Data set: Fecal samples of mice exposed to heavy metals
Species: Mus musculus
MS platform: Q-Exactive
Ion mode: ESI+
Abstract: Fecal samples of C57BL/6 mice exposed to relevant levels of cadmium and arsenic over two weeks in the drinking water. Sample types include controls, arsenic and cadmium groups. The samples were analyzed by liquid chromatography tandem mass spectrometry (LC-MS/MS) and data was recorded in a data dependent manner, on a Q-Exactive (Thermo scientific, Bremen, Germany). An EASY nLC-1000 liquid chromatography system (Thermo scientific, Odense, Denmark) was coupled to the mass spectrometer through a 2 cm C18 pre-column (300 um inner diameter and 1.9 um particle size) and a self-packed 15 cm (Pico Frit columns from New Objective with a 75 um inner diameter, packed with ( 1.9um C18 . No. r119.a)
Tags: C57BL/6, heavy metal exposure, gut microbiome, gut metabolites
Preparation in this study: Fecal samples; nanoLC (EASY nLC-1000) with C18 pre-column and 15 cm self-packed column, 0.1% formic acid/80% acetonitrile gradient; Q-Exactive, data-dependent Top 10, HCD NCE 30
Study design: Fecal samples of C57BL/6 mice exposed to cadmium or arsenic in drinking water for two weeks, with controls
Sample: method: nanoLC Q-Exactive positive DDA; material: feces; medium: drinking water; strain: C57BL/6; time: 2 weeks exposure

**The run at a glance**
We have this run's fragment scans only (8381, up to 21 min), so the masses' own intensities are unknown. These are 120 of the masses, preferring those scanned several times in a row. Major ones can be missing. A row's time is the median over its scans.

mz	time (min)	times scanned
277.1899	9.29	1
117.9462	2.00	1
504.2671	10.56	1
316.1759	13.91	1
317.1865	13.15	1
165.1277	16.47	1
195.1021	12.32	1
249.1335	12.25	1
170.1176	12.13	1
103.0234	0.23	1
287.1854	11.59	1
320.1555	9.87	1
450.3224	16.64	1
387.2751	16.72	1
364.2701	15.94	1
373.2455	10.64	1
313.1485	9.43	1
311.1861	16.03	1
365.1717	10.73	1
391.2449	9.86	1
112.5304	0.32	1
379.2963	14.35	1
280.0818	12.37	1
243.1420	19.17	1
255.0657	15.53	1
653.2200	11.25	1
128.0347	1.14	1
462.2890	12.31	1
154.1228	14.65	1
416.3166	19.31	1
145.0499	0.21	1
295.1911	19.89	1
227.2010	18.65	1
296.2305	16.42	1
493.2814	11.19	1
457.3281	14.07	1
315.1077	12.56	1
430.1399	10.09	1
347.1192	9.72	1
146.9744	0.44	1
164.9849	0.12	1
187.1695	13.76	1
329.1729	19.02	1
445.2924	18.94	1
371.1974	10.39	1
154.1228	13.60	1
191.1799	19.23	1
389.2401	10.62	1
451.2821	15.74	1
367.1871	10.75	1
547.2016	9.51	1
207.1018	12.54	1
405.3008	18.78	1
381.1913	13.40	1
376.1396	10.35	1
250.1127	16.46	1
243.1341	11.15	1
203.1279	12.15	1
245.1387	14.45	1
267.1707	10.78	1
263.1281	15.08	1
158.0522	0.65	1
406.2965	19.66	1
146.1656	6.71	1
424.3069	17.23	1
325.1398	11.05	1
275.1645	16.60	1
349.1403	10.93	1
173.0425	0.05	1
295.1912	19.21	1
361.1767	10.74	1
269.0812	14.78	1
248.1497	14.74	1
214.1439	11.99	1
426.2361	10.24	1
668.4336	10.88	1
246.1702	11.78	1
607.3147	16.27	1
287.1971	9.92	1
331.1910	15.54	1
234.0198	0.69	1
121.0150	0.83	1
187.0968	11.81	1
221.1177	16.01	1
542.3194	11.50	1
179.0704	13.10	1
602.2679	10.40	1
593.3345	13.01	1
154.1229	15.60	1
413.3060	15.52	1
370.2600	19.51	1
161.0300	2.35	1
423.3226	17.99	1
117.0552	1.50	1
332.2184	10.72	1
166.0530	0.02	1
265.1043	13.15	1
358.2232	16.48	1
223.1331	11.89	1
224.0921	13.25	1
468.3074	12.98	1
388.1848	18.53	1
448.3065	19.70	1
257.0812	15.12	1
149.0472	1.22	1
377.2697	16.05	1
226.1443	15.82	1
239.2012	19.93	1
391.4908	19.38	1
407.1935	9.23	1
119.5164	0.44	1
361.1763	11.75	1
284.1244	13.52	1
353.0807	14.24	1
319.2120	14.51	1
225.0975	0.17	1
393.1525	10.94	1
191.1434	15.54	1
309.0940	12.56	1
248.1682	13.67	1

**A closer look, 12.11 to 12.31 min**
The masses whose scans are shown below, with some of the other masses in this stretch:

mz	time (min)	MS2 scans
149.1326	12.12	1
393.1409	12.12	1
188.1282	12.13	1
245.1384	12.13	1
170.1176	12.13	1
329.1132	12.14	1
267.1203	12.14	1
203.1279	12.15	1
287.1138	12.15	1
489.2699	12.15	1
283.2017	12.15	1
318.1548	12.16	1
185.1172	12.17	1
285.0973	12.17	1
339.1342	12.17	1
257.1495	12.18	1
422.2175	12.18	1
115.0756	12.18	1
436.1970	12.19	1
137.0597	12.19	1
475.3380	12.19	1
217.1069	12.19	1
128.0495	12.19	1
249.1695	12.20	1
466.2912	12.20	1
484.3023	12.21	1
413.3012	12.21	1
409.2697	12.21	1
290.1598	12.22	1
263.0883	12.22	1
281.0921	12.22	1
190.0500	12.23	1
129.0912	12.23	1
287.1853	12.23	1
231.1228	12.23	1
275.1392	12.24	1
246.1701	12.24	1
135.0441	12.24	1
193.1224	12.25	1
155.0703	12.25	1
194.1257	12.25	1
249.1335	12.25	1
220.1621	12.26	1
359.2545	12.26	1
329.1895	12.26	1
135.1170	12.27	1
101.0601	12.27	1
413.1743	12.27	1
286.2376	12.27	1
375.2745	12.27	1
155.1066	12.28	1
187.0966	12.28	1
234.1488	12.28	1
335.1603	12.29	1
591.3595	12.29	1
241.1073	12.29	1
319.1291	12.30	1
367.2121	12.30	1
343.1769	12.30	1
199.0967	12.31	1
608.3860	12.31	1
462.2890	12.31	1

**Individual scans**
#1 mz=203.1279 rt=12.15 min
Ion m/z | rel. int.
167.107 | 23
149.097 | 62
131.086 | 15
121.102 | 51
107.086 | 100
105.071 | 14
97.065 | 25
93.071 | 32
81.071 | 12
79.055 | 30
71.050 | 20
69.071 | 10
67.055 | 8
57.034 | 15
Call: Level 3: related to the [M+H]+ ion of 10-Hydroxydecanoic acid, O=C(O)CCCCCCCCCO, with +O -H2 (+13.9793 Da). (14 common, 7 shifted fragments) So [M+H]+ of C10H18O4. The scaffold is a hypothesis.
Fragment ions:
57.034 C3H5O+ (loss of C7H14O3)
67.055 C5H7+ (loss of C5H12O4)
69.071 C5H9+ (loss of C5H10O4)
71.050 C4H7O+ (loss of C6H12O3)
79.055 C6H7+
81.071 C6H9+ (loss of C4H10O4)
93.071 C7H9+
97.065 C6H9O+ (loss of C4H10O3)
107.086 C8H11+
149.097 C10H13O+ (loss of 3 H2O)
167.107 C10H15O2+ (loss of 2 H2O)

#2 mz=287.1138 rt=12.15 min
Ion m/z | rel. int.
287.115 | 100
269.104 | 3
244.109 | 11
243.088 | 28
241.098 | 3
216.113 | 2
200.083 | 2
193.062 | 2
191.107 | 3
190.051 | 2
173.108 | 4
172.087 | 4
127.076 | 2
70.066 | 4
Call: [M+H]+ of C14H14N4O3; a weak lead is 10-(2-hydroxyethyl)-7,8-dimethylbenzo[g]pteridine-2,4-dione, Cc1cc2nc3c(=O)[nH]c(=O)nc-3n(CCO)c2cc1C or something close to it.
Possible structures for C14H14N4O3 [M+H]+ (probability):
10-(2-hydroxyethyl)-7,8-dimethylbenzo[g]pteridine-2,4-dione, Cc1cc2nc3c(=O)[nH]c(=O)nc-3n(CCO)c2cc1C 0.37
something else 0.63
Fragment ions:
70.066 C4H8N+
127.076 C7H11O2+ (loss of C7H4N4O)
172.087 C10H10N3+ (loss of C4H5NO3)
173.108 C11H13N2+ (loss of C3H2N2O3)
190.051 C10H8NO3+ (loss of C4H7N3)
191.107 C12H15O2+ (loss of C2N4O)
193.062 C9H9N2O3+ (loss of C5H6N2)
200.083 C11H10N3O+ (loss of C3H5NO2)
216.113 C12H14N3O+ (loss of C2HNO2)
243.088 C12H11N4O2+ (loss of C2H4O)
244.109 C13H14N3O2+ (loss of HNCO)
269.104 C14H13N4O2+ (loss of H2O)
287.115 C14H15N4O3+ (precursor)

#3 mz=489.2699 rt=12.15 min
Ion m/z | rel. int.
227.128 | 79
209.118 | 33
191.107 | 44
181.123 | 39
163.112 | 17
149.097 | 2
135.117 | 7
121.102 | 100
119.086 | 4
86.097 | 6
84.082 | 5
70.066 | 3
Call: Tentative composition C24H41O10+.
Fragment ions:
121.102 C9H13+
135.117 C10H15+
163.112 C11H15O+
181.123 C11H17O2+
191.107 C12H15O2+
209.118 C12H17O3+
227.128 C12H19O4+

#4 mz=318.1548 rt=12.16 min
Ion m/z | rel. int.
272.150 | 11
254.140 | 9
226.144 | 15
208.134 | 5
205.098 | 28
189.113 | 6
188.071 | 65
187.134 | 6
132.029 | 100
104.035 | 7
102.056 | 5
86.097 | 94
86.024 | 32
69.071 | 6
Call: C14H24NO7+; most likely C14H23NO7 as [M+H]+. No structure assigned. Likely class: Carboxylic acids and derivatives.
Fragment ions:
69.071 C5H9+
86.024 C3H4NO2+
86.097 C5H12N+
102.056 C4H8NO2+
104.035 C3H6NO3+
132.029 C4H6NO4+ (loss of C10H18O3)
187.134 C10H19O3+ (loss of C4H5NO4)
188.071 C11H10NO2+
189.113 C9H17O4+ (loss of C5H7NO3)
208.134 C12H18NO2+ (loss of C2H6O5)
226.144 C12H20NO3+ (loss of C2H4O4)
254.140 C13H20NO4+ (loss of CH2O2 + H2O)
272.150 C13H22NO5+ (loss of CH2O2)

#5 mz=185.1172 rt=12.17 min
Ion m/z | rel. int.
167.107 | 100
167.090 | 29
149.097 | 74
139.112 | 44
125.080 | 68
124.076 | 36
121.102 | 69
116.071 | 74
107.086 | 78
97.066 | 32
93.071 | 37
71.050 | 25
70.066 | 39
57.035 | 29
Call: Losses from the precursor: H2O to 167.107, 2 H2O to 149.097, CH2O2 to 139.112, CH2O2 + H2O to 121.102. Small ions: 124.076 C7H10NO+, 121.102 C9H13+, 116.071 C5H10NO2+, 107.086 C8H11+, 97.066 C6H9O+, 93.071 C7H9+, 71.050 C4H7O+. Formula: undetermined. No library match.

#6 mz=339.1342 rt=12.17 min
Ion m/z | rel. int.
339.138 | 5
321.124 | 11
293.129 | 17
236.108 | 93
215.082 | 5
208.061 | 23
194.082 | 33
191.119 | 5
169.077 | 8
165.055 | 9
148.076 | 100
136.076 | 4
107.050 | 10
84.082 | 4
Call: C19H19N2O4+; most likely C19H18N2O4 as [M+H]+. No structure assigned.
Possible structures for C19H18N2O4 [M+H]+ (probability):
O=C(CNC(Cc1ccc(O)cc1)C(=O)O)c1c[nH]c2ccccc12 (in silico) 0.11
something else 0.89
Fragment ions:
84.082 C5H10N+
107.050 C7H7O+
136.076 C8H10NO+
148.076 C9H10NO+ (loss of C10H9NO3)
165.055 C9H9O3+ (loss of C10H10N2O)
169.077 C11H9N2+ (loss of C8H10O4)
191.119 C11H15N2O+ (loss of C8H4O3)
194.082 C10H12NO3+ (loss of C9H7NO)
208.061 C10H10NO4+ (loss of C9H9N)
215.082 C12H11N2O2+ (loss of C7H8O2)
236.108 C16H14NO+ (loss of C3H5NO3)
321.124 C19H17N2O3+ (loss of H2O)
339.138 C19H19N2O4+ (precursor)

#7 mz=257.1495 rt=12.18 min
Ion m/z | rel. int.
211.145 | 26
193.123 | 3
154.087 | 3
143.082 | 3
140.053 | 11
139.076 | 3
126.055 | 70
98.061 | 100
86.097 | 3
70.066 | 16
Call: C12H21N2O4+; most likely C12H20N2O4 as [M+H]+. No structure assigned. Likely class: Carboxylic acids and derivatives.
Possible structures for C12H20N2O4 [M+H]+ (probability):
CCC(C)C(NC(=O)CN1CCCC1=O)C(=O)O 0.16
CCC(C)C(NC(=O)C1CCCN1C=O)C(=O)O (in silico) 0.12
something else 0.72
Fragment ions:
70.066 C4H8N+ (loss of C8H13NO4)
98.061 C5H8NO+ (loss of C7H13NO3)
126.055 C6H8NO2+ (loss of C6H13NO2)
211.145 C11H19N2O2+ (loss of CH2O2)

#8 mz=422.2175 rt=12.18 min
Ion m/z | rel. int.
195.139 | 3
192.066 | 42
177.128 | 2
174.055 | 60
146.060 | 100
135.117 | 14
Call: Candidate ion formulas, none certain: C22H32NO7+, score 0.75. Under C22H32NO7+: assigned product ions: 192.066 C10H10NO3+, 174.055 C10H8NO2+, 135.117 C10H15+. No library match.

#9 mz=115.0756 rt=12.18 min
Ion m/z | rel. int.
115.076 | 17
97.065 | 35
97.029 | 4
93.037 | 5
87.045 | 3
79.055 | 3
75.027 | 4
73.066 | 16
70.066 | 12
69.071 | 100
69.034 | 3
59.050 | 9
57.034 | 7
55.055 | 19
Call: Losses from the precursor: H2O to 97.065, C2H2O to 73.066, CH2O2 to 69.071, C2H4O2 to 55.055. Small ions: 97.065 C6H9O+, 73.066 C4H9O+, 70.066 C4H8N+, 69.071 C5H9+. Formula: undetermined. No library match.

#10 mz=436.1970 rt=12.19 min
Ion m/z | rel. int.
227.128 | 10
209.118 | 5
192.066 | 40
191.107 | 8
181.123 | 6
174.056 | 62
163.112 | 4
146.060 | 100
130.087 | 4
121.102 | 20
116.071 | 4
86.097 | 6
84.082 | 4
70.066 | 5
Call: Tentative composition C22H30NO8+.
Fragment ions:
70.066 C4H8N+
84.082 C5H10N+
86.097 C5H12N+
121.102 C9H13+
130.087 C6H12NO2+
146.060 C9H8NO+
174.056 C10H8NO2+
181.123 C11H17O2+
191.107 C12H15O2+
192.066 C10H10NO3+
209.118 C12H17O3+
227.128 C12H19O4+

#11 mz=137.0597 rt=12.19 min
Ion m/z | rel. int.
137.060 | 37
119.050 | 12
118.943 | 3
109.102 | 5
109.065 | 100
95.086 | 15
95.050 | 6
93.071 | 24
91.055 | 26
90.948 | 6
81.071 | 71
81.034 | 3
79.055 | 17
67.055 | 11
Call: Level 3: related to the [M+H]+ ion of 4-Methylcatechol, Cc1ccc(O)c(O)c1, with +C (+12.0000 Da). 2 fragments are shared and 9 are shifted. Ion C8H9O2+, neutral C8H8O2. The link is tentative.
Fragment ions:
67.055 C5H7+ (loss of C3H2O2)
79.055 C6H7+ (loss of C2H2O2)
81.034 C5H5O+ (loss of C3H4O)
81.071 C6H9+ (loss of C2O2)
91.055 C7H7+ (loss of CH2O2)
93.071 C7H9+ (loss of CO2)
95.050 C6H7O+ (loss of C2H2O)
109.065 C7H9O+ (loss of CO)
119.050 C8H7O+ (loss of H2O)
137.060 C8H9O2+ (precursor)

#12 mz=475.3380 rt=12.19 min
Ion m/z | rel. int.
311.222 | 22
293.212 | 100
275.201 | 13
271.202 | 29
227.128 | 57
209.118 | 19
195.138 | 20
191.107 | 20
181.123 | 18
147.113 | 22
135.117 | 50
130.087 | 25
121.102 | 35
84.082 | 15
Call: Small ions: 147.113 C6H15N2O2+, 135.117 C10H15+, 130.087 C6H12NO2+, 121.102 C9H13+, 84.082 C5H10N+. Often a marker: 84.082 (lysine or pipecolate immonium); isomers are possible. Formula: undetermined. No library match.

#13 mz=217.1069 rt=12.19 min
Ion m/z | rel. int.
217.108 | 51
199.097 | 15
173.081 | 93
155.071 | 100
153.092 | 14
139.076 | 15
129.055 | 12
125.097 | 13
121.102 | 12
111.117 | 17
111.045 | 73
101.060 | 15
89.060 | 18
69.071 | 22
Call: The ion is C10H17O5+.
Fragment ions:
69.071 C5H9+ (loss of C5H8O5)
89.060 C4H9O2+ (loss of C6H8O3)
101.060 C5H9O2+ (loss of C5H8O3)
111.045 C6H7O2+ (loss of C4H10O3)
111.117 C8H15+ (loss of C2H2O5)
121.102 C9H13+ (loss of CH4O5)
125.097 C8H13O+ (loss of C2H4O4)
129.055 C6H9O3+ (loss of C4H8O2)
139.076 C8H11O2+ (loss of C2H6O3)
153.092 C9H13O2+ (loss of CH2O2 + H2O)
155.071 C8H11O3+ (loss of C2H6O2)
173.081 C8H13O4+ (loss of C2H4O)
199.097 C10H15O4+ (loss of H2O)
217.108 C10H17O5+ (precursor)

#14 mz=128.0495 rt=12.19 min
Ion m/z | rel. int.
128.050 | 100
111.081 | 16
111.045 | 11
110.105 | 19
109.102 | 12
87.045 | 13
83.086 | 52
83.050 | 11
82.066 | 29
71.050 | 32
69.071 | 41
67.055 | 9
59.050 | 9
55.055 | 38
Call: Small ions: 87.045 C4H7O2+, 83.050 C5H7O+, 71.050 C4H7O+, 67.055 C5H7+. Formula: undetermined. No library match.

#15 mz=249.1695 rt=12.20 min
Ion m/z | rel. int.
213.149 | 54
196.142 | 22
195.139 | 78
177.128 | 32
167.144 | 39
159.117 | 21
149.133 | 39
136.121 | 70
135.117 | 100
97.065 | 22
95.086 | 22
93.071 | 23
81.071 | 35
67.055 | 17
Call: C12H25O5+; most likely C12H24O5 as [M+H]+. No structure assigned.
Fragment ions:
67.055 C5H7+
81.071 C6H9+
93.071 C7H9+
95.086 C7H11+
97.065 C6H9O+
135.117 C10H15+
149.133 C11H17+
159.117 C12H15+
167.144 C11H19O+
177.128 C12H17O+
195.139 C12H19O2+ (loss of 3 H2O)
213.149 C12H21O3+ (loss of 2 H2O)

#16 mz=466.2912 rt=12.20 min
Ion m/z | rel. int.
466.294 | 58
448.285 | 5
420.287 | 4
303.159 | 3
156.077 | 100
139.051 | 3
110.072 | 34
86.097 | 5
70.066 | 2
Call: C24H40N3O6+; most likely C24H39N3O6 as [M+H]+. No structure assigned.
Fragment ions:
86.097 C5H12N+
110.072 C5H8N3+
156.077 C6H10N3O2+
448.285 C24H38N3O5+ (loss of H2O)
466.294 C24H40N3O6+ (precursor)

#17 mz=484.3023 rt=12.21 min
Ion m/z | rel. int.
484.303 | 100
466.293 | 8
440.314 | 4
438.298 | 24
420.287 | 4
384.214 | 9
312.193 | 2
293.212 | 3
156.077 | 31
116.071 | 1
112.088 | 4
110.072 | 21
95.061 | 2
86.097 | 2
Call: Tentative composition C24H42N3O7+. This ion alone may not settle the call.
Fragment ions:
86.097 C5H12N+
95.061 C5H7N2+
110.072 C5H8N3+
112.088 C5H10N3+
116.071 C5H10NO2+
156.077 C6H10N3O2+
293.212 C18H29O3+ (loss of C6H13N3O4)
312.193 C15H26N3O4+ (loss of C9H16O3)
384.214 C18H30N3O6+ (loss of C6H12O)
420.287 C23H38N3O4+ (loss of CH2O2 + H2O)
438.298 C23H40N3O5+ (loss of CH2O2)
440.314 C23H42N3O5+ (loss of CO2)
466.293 C24H40N3O6+ (loss of H2O)
484.303 C24H42N3O7+ (precursor)

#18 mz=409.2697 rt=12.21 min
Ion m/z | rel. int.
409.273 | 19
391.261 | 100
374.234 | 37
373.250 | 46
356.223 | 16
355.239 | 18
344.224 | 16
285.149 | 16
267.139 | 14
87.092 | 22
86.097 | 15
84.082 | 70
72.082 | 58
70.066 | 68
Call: Losses from the precursor: H2O to 391.261, H2O + NH3 to 374.234, 2 H2O to 373.250, 3 H2O to 355.239. Candidate ion formulas, none certain: C22H37N2O5+, score 0.89. Top candidate: [M+H]+ of C22H36N2O5. Under C22H37N2O5+: assigned product ions: 391.261 C22H35N2O4+, 374.234 C22H32NO4+, 373.250 C22H33N2O3+, 356.223 C22H30NO3+, 355.239 C22H31N2O2+, 344.224 C21H30NO3+, 87.092 C4H11N2+, 86.097 C5H12N+, 84.082 C5H10N+, 72.082 C4H10N+, 70.066 C4H8N+. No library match.

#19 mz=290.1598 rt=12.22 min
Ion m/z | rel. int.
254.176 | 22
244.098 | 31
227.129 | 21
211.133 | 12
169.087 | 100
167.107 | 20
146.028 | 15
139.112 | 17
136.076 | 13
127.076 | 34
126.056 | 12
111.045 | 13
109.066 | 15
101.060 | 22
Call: Tentative composition C13H24NO6+. This spectrum alone may not be enough to confirm it.
Fragment ions:
101.060 C5H9O2+ (loss of C8H15NO4)
109.066 C7H9O+ (loss of C6H15NO5)
111.045 C6H7O2+ (loss of C7H17NO4)
127.076 C7H11O2+ (loss of C6H13NO4)
139.112 C9H15O+ (loss of C4H9NO5)
167.107 C10H15O2+ (loss of C3H9NO4)
169.087 C9H13O3+ (loss of C4H11NO3)
211.133 C12H19O3+ (loss of CH5NO3)
227.129 C12H19O4+ (loss of CH5NO2)

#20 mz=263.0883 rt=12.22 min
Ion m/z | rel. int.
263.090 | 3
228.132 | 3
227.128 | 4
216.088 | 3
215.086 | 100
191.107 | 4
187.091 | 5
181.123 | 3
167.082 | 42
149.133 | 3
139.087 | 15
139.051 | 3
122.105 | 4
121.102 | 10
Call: [M+H]+ of C10H18N2O2S2; a weak lead is 3,6-bis(2-methylsulfanylethyl)piperazine-2,5-dione, CSCCC1NC(=O)C(CCSC)NC1=O or something close to it.
Possible structures for C10H18N2O2S2 [M+H]+ (probability):
3,6-bis(2-methylsulfanylethyl)piperazine-2,5-dione, CSCCC1NC(=O)C(CCSC)NC1=O 0.30
something else 0.70
Fragment ions:
121.102 C9H13+ (loss of CH6N2O2S2)
139.087 C7H11N2O+ (loss of C3H8OS2)
167.082 C8H11N2O2+
187.091 C8H15N2OS+ (loss of C2H4OS)
215.086 C9H15N2O2S+ (loss of CH4S)
263.090 C10H19N2O2S2+ (precursor)

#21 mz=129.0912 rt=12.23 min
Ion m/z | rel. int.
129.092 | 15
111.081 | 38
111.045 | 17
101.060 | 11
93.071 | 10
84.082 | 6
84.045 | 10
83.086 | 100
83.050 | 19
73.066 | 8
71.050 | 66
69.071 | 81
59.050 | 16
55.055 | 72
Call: C7H13O2+; most likely C7H12O2 as [M+H]+. No structure assigned.
Fragment ions:
55.055 C4H7+ (loss of C3H6O2)
59.050 C3H7O+ (loss of C4H6O)
69.071 C5H9+ (loss of C2H4O2)
71.050 C4H7O+ (loss of C3H6O)
73.066 C4H9O+ (loss of C3H4O)
83.050 C5H7O+ (loss of C2H6O)
83.086 C6H11+ (loss of CH2O2)
93.071 C7H9+ (loss of 2 H2O)
101.060 C5H9O2+ (loss of C2H4)
111.081 C7H11O+ (loss of H2O)
129.092 C7H13O2+ (precursor)

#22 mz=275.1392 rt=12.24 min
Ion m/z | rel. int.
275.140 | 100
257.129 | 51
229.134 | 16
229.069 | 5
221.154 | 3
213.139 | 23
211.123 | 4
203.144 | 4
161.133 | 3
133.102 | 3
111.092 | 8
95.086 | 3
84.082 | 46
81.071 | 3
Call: Tentative composition C15H19N2O3+.
Fragment ions:
81.071 C6H9+ (loss of C9H10N2O3)
84.082 C5H10N+ (loss of C10H9NO3)
95.086 C7H11+ (loss of C8H8N2O3)
111.092 C6H11N2+ (loss of C9H8O3)
133.102 C10H13+ (loss of C5H6N2O3)
161.133 C12H17+ (loss of C3H2N2O3)
203.144 C14H19O+ (loss of CN2O2)
211.123 C14H15N2+ (loss of CH2O2 + H2O)
213.139 C14H17N2+ (loss of CH2O3)
229.134 C14H17N2O+ (loss of CH2O2)
257.129 C15H17N2O2+ (loss of H2O)
275.140 C15H19N2O3+ (precursor)

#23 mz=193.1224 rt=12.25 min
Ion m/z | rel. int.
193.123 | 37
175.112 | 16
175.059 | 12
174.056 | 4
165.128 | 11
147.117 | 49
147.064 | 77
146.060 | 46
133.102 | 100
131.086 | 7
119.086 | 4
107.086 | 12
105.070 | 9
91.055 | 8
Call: [M+H-H2O]+ of C12H18O3; probably Jasmonic acid, CCC=CCC1C(=O)CCC1CC(=O)O or a near isomer.
Possible structures (probability):
Jasmonic acid, CCC=CCC1C(=O)CCC1CC(=O)O as [M+H-H2O]+ 0.38
3a,4,5,5a,6,7,8,9b-octahydro-3H-benzo[g][1]benzofuran-2-one, O=C1CC2CCC3CCCC=C3C2O1 as [M+H]+ 0.03
something else 0.59
Fragment ions:
91.055 C7H7+ (loss of C5H10O2)
105.070 C8H9+ (loss of C4H8O2)
107.086 C8H11+ (loss of C4H6O2)
119.086 C9H11+ (loss of C3H6O2)
131.086 C10H11+ (loss of C2H6O2)
133.102 C10H13+ (loss of C2H4O2)
147.117 C11H15+ (loss of CH2O2)
165.128 C11H17O+ (loss of CO)
175.112 C12H15O+ (loss of H2O)
193.123 C12H17O2+ (precursor)

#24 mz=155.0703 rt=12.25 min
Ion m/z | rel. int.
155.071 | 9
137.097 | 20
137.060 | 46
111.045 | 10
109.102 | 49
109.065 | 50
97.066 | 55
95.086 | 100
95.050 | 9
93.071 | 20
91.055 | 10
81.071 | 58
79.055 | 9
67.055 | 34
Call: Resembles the [M+H]+ spectrum of 2-(hydroxymethyl)benzoic acid (O=C(O)c1ccccc1CO, m/z 153.0546); the precursor differs by +H2. (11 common, 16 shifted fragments) Ion C8H11O3+, neutral C8H10O3. The formula is firmer than the structure.
Fragment ions:
67.055 C5H7+ (loss of C3H4O3)
79.055 C6H7+ (loss of C2H4O3)
81.071 C6H9+ (loss of C2H2O3)
91.055 C7H7+ (loss of CH2O2 + H2O)
93.071 C7H9+ (loss of CH2O3)
95.050 C6H7O+ (loss of C2H4O2)
97.066 C6H9O+ (loss of C2H2O2)
109.065 C7H9O+ (loss of CH2O2)
111.045 C6H7O2+ (loss of C2H4O)
137.060 C8H9O2+ (loss of H2O)
155.071 C8H11O3+ (precursor)

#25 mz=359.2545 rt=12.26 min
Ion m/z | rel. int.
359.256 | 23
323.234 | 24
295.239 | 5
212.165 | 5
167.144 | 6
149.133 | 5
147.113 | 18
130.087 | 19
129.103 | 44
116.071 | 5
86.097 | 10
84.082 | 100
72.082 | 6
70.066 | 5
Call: C18H35N2O5+; most likely C18H34N2O5 as [M+H]+. No structure assigned.
Possible structures for C18H34N2O5 [M+H]+ (probability):
NCCCCC(NC(=O)CCCCCCCCCCC(=O)O)C(=O)O (in silico) 0.13
something else 0.87
Fragment ions:
70.066 C4H8N+
72.082 C4H10N+
84.082 C5H10N+
86.097 C5H12N+
116.071 C5H10NO2+
129.103 C6H13N2O+
130.087 C6H12NO2+
147.113 C6H15N2O2+
149.133 C11H17+
167.144 C11H19O+ (loss of C7H16N2O4)
212.165 C12H22NO2+ (loss of C6H13NO3)
295.239 C17H31N2O2+ (loss of CH2O2 + H2O)
323.234 C18H31N2O3+ (loss of 2 H2O)
359.256 C18H35N2O5+ (precursor)

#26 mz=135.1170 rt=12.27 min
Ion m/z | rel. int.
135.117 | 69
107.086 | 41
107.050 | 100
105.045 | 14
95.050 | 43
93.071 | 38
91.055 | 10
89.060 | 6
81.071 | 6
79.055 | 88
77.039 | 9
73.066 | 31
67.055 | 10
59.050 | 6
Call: The ion is C10H15+.

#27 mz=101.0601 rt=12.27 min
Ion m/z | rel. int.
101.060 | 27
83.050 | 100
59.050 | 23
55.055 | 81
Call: C5H9O2+; most likely C5H8O2 as [M+H]+. No structure assigned. Likely class: Lactones.
Possible structures for C5H8O2 [M+H]+ (probability):
5-valerolactone, O=C1CCCCO1 0.47
pent-2-enoic acid, CCC=CC(=O)O 0.09
4-ethyloxetan-2-one, CCC1CC(=O)O1 0.05
something else 0.39
Fragment ions:
55.055 C4H7+ (loss of CH2O2)
59.050 C3H7O+ (loss of C2H2O)
83.050 C5H7O+ (loss of H2O)
101.060 C5H9O2+ (precursor)

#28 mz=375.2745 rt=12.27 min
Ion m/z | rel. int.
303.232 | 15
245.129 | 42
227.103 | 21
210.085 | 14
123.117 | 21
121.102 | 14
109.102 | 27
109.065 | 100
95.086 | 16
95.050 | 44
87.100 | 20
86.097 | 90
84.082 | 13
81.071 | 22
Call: Small ions: 123.117 C9H15+, 121.102 C9H13+, 109.102 C8H13+, 109.065 C7H9O+, 95.086 C7H11+, 95.050 C6H7O+, 86.097 C5H12N+, 84.082 C5H10N+, 81.071 C6H9+. Often a marker: 86.097 (leucine or isoleucine immonium); isomers are possible. Formula: undetermined. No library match.

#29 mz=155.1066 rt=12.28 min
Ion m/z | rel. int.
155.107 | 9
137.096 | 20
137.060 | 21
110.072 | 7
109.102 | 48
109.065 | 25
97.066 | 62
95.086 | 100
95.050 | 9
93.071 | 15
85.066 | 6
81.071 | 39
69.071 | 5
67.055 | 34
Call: C9H15O2+; most likely C9H14O2 as [M+H]+. No structure assigned.
Fragment ions:
67.055 C5H7+ (loss of C4H8O2)
69.071 C5H9+ (loss of C4H6O2)
81.071 C6H9+ (loss of C3H6O2)
85.066 C5H9O+ (loss of C4H6O)
93.071 C7H9+ (loss of C2H6O2)
95.050 C6H7O+ (loss of C3H8O)
95.086 C7H11+ (loss of C2H4O2)
97.066 C6H9O+ (loss of C3H6O)
109.065 C7H9O+ (loss of C2H6O)
109.102 C8H13+ (loss of CH2O2)
137.096 C9H13O+ (loss of H2O)
155.107 C9H15O2+ (precursor)

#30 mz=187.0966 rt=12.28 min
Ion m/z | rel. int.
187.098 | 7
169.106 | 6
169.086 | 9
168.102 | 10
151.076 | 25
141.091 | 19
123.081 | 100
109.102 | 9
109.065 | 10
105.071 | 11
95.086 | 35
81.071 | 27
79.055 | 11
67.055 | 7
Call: C9H15O4+; most likely C9H14O4 as [M+H]+. No structure assigned.
Fragment ions:
67.055 C5H7+ (loss of C4H8O4)
79.055 C6H7+ (loss of C3H8O4)
81.071 C6H9+ (loss of C3H6O4)
95.086 C7H11+ (loss of C2H4O4)
105.071 C8H9+
109.065 C7H9O+ (loss of C2H6O3)
109.102 C8H13+ (loss of CH2O4)
123.081 C8H11O+ (loss of CH2O2 + H2O)
141.091 C8H13O2+ (loss of CH2O2)
151.076 C9H11O2+ (loss of 2 H2O)
169.086 C9H13O3+ (loss of H2O)
187.098 C9H15O4+ (precursor)

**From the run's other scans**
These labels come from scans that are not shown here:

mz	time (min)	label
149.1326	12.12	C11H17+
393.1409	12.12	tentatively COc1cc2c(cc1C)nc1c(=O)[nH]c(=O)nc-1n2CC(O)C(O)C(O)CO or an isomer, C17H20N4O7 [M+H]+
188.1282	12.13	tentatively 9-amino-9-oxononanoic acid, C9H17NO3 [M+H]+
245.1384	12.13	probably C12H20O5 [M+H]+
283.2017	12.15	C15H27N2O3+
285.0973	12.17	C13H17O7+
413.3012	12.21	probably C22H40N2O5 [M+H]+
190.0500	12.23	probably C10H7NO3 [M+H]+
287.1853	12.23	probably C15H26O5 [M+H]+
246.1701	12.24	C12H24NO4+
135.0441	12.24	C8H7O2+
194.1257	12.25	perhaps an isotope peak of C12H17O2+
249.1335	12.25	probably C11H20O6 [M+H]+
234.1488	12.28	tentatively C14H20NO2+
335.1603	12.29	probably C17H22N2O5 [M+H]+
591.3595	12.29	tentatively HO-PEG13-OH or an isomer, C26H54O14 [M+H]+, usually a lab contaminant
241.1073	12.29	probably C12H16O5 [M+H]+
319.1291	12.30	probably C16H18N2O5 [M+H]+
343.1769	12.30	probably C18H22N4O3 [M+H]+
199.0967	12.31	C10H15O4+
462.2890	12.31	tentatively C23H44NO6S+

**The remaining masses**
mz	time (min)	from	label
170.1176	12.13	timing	probably [M+H-H2O]+ of the molecule that gives 188.1282 (tentatively 9-amino-9-oxononanoic acid)
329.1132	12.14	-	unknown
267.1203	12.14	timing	probably [M+Na]+ of the molecule that gives 245.1384 (C12H20O5)
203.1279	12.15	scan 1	probably C10H18O4 [M+H]+
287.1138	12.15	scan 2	tentatively 10-(2-hydroxyethyl)-7,8-dimethylbenzo[g]pteridine-2,4-dione or an isomer, C14H14N4O3 [M+H]+
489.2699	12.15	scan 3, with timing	probably [2M+H]+ of the molecule that gives 245.1384 (C12H20O5)
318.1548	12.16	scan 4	probably C14H23NO7 [M+H]+
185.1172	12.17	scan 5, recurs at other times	unknown (perhaps background, or a peak's tail)
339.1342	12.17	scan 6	probably C19H18N2O4 [M+H]+
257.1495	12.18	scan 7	probably C12H20N2O4 [M+H]+
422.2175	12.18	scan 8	unknown
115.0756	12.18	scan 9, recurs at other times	unknown (perhaps background, or a peak's tail)
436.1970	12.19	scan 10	tentatively C22H30NO8+
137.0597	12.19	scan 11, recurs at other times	probably C8H8O2 [M+H]+ (perhaps background, or a peak's tail)
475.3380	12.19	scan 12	unknown
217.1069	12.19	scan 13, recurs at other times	C10H17O5+ (perhaps background, or a peak's tail)
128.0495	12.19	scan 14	unknown
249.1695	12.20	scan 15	probably C12H24O5 [M+H]+
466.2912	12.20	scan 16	probably C24H39N3O6 [M+H]+
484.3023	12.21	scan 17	tentatively C24H42N3O7+
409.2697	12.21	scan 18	unknown
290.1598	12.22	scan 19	tentatively C13H24NO6+
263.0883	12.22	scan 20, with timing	tentatively 3,6-bis(2-methylsulfanylethyl)piperazine-2,5-dione or an isomer, C10H18N2O2S2 [M+H]+, though it may just be [M+Na]+ of the molecule that gives 241.1073 (C12H16O5)
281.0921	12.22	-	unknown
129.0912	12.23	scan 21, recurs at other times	probably C7H12O2 [M+H]+ (perhaps background, or a peak's tail)
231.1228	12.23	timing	probably [M+H-H2O]+ of the molecule that gives 249.1335 (C11H20O6)
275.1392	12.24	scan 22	tentatively C15H19N2O3+
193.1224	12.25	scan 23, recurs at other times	likely Jasmonic acid or an isomer, C12H18O3 [M+H-H2O]+ (perhaps background, or a peak's tail)
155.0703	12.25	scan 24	probably C8H10O3 [M+H]+
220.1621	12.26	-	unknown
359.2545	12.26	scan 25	probably C18H34N2O5 [M+H]+
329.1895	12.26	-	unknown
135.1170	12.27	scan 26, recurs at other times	probably C10H15+ (perhaps background, or a peak's tail)
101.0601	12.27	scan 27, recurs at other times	probably C5H8O2 [M+H]+ (perhaps background, or a peak's tail)
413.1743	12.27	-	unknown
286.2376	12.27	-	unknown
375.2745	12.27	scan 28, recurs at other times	unknown (perhaps background, or a peak's tail)
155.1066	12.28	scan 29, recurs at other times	probably C9H14O2 [M+H]+ (perhaps background, or a peak's tail)
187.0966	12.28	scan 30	probably C9H14O4 [M+H]+
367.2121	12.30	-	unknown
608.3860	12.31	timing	probably [M+NH4]+ of the molecule that gives 591.3595 (tentatively HO-PEG13-OH or an isomer), usually a lab contaminant

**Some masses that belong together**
- At 12.13 min, 2 masses probably come from one molecule, tentatively 9-amino-9-oxononanoic acid (C9H17NO3): 188.1282 [M+H]+ and 170.1176 [M+H-H2O]+.
- At 12.13 min, 3 masses probably come from one molecule, C12H20O5: 245.1384 [M+H]+, 267.1203 [M+Na]+ and 489.2699 [2M+H]+.
- At 12.25 min, 2 masses probably come from one molecule, C11H20O6: 249.1335 [M+H]+ and 231.1228 [M+H-H2O]+.
- At 12.29 min, 2 masses probably come from one molecule, tentatively HO-PEG13-OH or an isomer (C26H54O14), usually a lab contaminant: 591.3595 [M+H]+ and 608.3860 [M+NH4]+.